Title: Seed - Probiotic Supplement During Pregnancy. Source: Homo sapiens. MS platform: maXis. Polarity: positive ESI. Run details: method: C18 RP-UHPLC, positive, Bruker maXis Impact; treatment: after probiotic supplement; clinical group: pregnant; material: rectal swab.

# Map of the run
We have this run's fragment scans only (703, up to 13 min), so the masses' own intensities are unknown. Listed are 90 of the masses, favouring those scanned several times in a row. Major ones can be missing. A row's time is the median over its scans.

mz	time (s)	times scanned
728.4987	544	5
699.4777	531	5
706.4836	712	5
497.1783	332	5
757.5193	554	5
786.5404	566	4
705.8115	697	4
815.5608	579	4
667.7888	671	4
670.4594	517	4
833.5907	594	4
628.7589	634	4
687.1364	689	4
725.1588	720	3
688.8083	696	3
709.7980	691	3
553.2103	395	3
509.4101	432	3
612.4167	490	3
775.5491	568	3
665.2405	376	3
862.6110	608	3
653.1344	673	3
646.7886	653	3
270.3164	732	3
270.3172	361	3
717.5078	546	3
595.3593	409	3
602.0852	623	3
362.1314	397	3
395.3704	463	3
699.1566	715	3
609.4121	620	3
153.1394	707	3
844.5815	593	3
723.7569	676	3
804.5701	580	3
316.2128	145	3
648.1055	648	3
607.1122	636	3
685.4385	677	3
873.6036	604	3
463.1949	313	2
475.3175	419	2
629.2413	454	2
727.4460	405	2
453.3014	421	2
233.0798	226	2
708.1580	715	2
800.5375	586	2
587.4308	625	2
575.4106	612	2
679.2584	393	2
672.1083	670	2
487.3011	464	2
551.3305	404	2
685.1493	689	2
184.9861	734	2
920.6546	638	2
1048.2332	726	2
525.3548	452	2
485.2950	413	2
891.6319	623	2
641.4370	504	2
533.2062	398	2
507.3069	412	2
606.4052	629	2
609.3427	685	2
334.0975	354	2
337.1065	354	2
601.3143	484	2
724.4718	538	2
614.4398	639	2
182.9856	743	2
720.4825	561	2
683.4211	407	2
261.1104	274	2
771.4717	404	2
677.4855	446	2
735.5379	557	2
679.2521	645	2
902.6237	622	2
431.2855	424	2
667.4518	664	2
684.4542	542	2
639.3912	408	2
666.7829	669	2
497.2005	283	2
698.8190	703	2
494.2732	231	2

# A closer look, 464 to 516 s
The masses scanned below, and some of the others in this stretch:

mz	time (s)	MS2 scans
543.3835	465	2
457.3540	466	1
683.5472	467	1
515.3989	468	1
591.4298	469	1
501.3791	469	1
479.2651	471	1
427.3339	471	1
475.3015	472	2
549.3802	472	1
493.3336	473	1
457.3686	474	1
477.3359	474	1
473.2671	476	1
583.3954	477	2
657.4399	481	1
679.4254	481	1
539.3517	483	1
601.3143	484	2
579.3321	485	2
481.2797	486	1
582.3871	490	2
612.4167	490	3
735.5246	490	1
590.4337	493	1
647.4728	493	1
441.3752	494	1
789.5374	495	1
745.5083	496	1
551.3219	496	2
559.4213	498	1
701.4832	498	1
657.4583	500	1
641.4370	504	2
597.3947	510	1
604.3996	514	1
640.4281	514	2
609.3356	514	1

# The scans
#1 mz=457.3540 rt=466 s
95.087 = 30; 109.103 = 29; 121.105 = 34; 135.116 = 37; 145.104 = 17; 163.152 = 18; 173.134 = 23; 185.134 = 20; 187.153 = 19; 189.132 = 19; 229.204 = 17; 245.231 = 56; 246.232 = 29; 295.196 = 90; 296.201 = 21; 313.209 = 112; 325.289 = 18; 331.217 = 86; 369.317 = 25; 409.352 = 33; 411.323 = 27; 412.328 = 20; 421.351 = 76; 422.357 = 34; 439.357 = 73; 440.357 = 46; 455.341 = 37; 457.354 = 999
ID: Mass differences fit CH4S to 409.352. Small ions: 109.103 C8H13+, 95.087 C7H11+.

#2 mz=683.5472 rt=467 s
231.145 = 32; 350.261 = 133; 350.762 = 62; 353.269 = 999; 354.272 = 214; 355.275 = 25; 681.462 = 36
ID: Ion formula C38H76NaO8+; adduct and structure open.

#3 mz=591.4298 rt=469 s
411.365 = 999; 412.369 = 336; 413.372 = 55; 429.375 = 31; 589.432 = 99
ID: Ion formula probably C35H59O7+. This scan alone may not settle the call.
Peak assignments: 411.365: C29H47O+
Candidates for C35H58O7 [M+H]+, with the chance of each: CCC(CCC(C)C1CCC2C3C(=O)C=C4CC(OC5OC(CO)C(O)C(O)C5O)CCC4(C)C3CCC12C)C(C)C 28%; not listed 72%

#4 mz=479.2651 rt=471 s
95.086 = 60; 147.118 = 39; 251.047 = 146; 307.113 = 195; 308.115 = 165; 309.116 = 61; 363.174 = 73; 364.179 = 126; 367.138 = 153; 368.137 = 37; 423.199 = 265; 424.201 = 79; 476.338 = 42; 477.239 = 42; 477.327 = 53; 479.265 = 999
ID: Mass differences fit C4H8 to 423.199. Small ions: 95.086 C7H11+.

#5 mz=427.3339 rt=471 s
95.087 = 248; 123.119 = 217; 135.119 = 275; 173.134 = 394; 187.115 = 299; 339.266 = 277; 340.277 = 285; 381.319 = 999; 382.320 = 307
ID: Small ions: 135.119 C10H15+, 123.119 C9H15+, 95.087 C7H11+. Candidate ion formulas, none certain: C27H43N2O2+ 0.25.

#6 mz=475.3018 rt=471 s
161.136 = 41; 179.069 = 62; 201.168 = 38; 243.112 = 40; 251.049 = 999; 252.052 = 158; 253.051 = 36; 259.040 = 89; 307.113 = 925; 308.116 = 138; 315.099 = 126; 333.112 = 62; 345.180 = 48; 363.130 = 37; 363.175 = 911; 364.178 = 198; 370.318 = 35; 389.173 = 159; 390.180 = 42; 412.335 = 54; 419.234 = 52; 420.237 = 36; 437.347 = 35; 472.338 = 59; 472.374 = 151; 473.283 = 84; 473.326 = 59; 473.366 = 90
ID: Ion formula probably C28H44O4P+.

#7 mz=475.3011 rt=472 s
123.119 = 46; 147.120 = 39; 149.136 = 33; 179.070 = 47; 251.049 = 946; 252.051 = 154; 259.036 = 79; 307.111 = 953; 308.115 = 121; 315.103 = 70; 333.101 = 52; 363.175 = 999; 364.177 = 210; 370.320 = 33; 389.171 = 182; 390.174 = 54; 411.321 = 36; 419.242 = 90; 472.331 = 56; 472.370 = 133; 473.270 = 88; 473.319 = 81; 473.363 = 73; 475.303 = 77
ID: Ion C28H44O4P+, likely [M+H]+ of C28H43O4P; structure open. Likely class: Organic phosphoric acids and derivatives.
Peak assignments: 307.111: C16H20O4P+; 363.175: C20H28O4P+; 475.303: C28H44O4P+ (precursor)

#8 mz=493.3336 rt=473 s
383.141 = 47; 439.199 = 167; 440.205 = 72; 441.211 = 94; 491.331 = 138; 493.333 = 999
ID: Ion formula probably C30H46NaO4+. Another ion of the same compound would help confirm this.

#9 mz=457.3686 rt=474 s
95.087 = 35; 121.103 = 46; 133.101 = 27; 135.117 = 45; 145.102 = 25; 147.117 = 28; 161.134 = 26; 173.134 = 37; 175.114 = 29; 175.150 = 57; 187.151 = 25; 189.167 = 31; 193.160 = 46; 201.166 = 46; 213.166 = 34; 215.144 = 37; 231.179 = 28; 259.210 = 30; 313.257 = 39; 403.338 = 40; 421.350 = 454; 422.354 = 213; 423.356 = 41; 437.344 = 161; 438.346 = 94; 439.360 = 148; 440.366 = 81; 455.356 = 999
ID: Ion formula probably C30H49O3+. This scan alone may not settle the call.

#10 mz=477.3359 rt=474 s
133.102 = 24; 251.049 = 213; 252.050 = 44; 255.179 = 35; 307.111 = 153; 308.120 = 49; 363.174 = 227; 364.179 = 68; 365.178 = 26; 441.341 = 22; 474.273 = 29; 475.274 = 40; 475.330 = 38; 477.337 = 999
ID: Ion formula probably C30H46NaO3+. Another ion of the same compound would help confirm this.

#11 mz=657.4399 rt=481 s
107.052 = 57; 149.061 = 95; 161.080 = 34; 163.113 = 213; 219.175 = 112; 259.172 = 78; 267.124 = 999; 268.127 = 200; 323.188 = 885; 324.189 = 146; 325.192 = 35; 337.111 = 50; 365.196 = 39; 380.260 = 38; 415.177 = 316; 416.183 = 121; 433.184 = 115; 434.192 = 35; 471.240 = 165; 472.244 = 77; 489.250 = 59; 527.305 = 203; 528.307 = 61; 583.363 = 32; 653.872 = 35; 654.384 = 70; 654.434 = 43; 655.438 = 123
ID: [M+H]+ of C39H60O8; best candidate, uncertain: CC(C)(C)c1cc(CCC(=O)OCC(CO)(CO)COC(=O)CCc2cc(C(C)(C)C)c(O)c(C(C)(C)C)c2)cc(C(C)(C)C)c1O. Likely class: Benzene and substituted derivatives.
Peak assignments: 149.061: C9H9O2+; 163.113: C11H15O+; 219.175: C15H23O+; 259.172: C17H23O2+; 267.124: C14H19O5+; 323.188: C18H27O5+; 337.111: C20H17O5+; 415.177: C23H27O7+; 433.184: C23H29O8+; 471.240: C27H35O7+; 489.250: C27H37O8+; 527.305: C31H43O7+
Candidates for C39H60O8 [M+H]+, with the chance of each: CC(C)(C)c1cc(CCC(=O)OCC(CO)(CO)COC(=O)CCc2cc(C(C)(C)C)c(O)c(C(C)(C)C)c2)cc(C(C)(C)C)c1O 64%; CC(C)(C)c1cc(CCC(=O)OCC(C)(COC(=O)CCc2cc(C(C)(C)C)c(O)c(C(C)(C)C)c2)C(O)O)cc(C(C)(C)C)c1O 7%; not listed 29%

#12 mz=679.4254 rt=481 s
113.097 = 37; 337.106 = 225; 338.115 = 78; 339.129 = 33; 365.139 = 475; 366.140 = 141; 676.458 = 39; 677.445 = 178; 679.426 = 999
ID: Comes out with scan 11, and together they fit one molecule, C39H60O8, as [M+H]+ there and [M+Na]+ here. [M+Na]+ of C39H60O8; best candidate, uncertain: CC(C)(C)c1cc(CCC(=O)OCC(CO)(CO)COC(=O)CCc2cc(C(C)(C)C)c(O)c(C(C)(C)C)c2)cc(C(C)(C)C)c1O. Likely class: Benzene and substituted derivatives. Another ion of the same compound would help confirm this.
Peak assignments: 113.097: C7H13O+; 679.426: C39H60NaO8+ (precursor)

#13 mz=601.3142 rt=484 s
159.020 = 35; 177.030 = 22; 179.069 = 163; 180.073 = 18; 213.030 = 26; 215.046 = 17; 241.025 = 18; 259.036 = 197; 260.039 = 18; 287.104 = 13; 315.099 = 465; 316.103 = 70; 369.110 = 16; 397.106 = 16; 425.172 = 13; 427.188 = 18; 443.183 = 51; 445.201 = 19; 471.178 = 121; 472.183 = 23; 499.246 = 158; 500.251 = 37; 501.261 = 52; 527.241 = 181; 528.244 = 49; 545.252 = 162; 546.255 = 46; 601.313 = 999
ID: Ion C28H51NaO10P+, likely [M+Na]+ of C28H51O10P; structure open. This scan alone may not settle the call.
Peak assignments: 443.183: C19H33NaO8P+; 471.178: C20H33NaO9P+; 527.241: C24H41NaO9P+; 545.252: C24H43NaO10P+; 601.313: C28H51NaO10P+ (precursor)

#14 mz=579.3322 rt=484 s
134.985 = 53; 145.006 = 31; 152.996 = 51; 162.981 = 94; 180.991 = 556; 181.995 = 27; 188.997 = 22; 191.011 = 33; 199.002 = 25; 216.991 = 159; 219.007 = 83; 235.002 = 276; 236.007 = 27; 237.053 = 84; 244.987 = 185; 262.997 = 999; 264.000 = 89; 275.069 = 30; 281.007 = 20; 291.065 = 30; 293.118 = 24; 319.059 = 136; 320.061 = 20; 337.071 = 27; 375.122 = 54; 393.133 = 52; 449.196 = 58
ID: Comes out with scan 13, and together they fit one molecule, C28H51O10P, as [M+Na]+ there and [M+H]+ here. So this ion is probably C28H52O10P+.

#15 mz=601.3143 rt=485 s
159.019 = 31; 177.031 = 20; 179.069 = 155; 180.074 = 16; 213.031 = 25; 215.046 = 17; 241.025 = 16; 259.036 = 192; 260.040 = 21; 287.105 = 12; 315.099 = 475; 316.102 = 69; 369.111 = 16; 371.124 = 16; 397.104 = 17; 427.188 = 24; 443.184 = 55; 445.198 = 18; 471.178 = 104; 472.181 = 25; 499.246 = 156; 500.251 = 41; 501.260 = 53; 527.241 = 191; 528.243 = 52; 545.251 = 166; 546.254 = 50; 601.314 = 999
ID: Ion C28H51NaO10P+, likely [M+Na]+ of C28H51O10P; structure open. This scan alone may not settle the call.
Peak assignments: 427.188: C19H33NaO7P+; 443.184: C19H33NaO8P+; 471.178: C20H33NaO9P+; 527.241: C24H41NaO9P+; 545.251: C24H43NaO10P+; 601.314: C28H51NaO10P+ (precursor)

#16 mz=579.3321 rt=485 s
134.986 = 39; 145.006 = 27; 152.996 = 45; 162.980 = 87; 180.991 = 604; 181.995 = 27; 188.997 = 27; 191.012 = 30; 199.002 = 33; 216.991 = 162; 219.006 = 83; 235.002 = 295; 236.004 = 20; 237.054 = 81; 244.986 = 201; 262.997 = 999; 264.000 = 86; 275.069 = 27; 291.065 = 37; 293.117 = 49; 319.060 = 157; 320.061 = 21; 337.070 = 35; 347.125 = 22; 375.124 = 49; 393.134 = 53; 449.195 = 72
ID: Appears at about the same time as scan 13, and the two masses fit one molecule, C28H51O10P, as [M+Na]+ there and [M+H]+ here. So this ion is probably C28H52O10P+.

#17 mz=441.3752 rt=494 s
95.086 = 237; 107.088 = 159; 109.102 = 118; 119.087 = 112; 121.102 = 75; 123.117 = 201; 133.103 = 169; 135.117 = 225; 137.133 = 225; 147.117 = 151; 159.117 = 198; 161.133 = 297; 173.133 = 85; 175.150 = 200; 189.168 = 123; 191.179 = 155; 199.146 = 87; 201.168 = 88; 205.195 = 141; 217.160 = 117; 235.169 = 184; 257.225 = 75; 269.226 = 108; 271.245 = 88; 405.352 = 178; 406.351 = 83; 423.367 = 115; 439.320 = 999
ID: Mass differences fit H2O to 423.367, 2 H2O to 405.352.

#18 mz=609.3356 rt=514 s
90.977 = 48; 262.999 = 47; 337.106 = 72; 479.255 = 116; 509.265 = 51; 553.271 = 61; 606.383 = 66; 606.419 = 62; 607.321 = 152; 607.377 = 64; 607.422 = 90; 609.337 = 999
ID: Reads as siloxane background ion. This scan alone may not settle the call.

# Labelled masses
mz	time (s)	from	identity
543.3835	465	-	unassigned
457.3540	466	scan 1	unassigned
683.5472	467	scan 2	C38H76NaO8+
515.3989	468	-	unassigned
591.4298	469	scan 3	tentatively C35H59O7+
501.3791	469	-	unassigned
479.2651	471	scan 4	unassigned
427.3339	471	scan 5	unassigned
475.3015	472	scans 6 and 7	probably C28H43O4P [M+H]+
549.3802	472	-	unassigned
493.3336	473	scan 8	tentatively C30H46NaO4+
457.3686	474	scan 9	tentatively C30H49O3+
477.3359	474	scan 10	tentatively C30H46NaO3+
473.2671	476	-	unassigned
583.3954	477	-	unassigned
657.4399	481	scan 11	tentatively CC(C)(C)c1cc(CCC(=O)OCC(CO)(CO)COC(=O)CCc2cc(C(C)(C)C)c(O)c(C(C)(C)C)c2)cc(C(C)(C)C)c1O, C39H60O8 [M+H]+, usually a lab contaminant
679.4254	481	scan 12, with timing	probably [M+Na]+ of the molecule that gives 657.4399 (C39H60O8), usually a lab contaminant
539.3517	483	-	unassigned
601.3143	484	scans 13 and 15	probably C28H51O10P [M+Na]+
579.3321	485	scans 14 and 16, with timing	probably [M+H]+ of the molecule that gives 601.3143 (C28H51O10P)
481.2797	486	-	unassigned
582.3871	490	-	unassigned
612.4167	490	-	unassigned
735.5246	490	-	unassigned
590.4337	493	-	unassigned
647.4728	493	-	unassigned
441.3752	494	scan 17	unassigned
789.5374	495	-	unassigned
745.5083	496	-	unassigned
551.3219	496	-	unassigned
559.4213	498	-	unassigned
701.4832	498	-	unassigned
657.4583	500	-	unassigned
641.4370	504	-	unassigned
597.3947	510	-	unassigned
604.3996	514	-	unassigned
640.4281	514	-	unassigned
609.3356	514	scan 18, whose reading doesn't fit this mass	unassigned

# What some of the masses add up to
- At 481 s, 2 masses probably come from one molecule, tentatively CC(C)(C)c1cc(CCC(=O)OCC(CO)(CO)COC(=O)CCc2cc(C(C)(C)C)c(O)c(C(C)(C)C)c2)cc(C(C)(C)C)c1O (C39H60O8), usually a lab contaminant: 657.4399 [M+H]+ and 679.4254 [M+Na]+.
- At 484 s, 2 masses probably come from one molecule, C28H51O10P: 601.3143 [M+Na]+ and 579.3321 [M+H]+.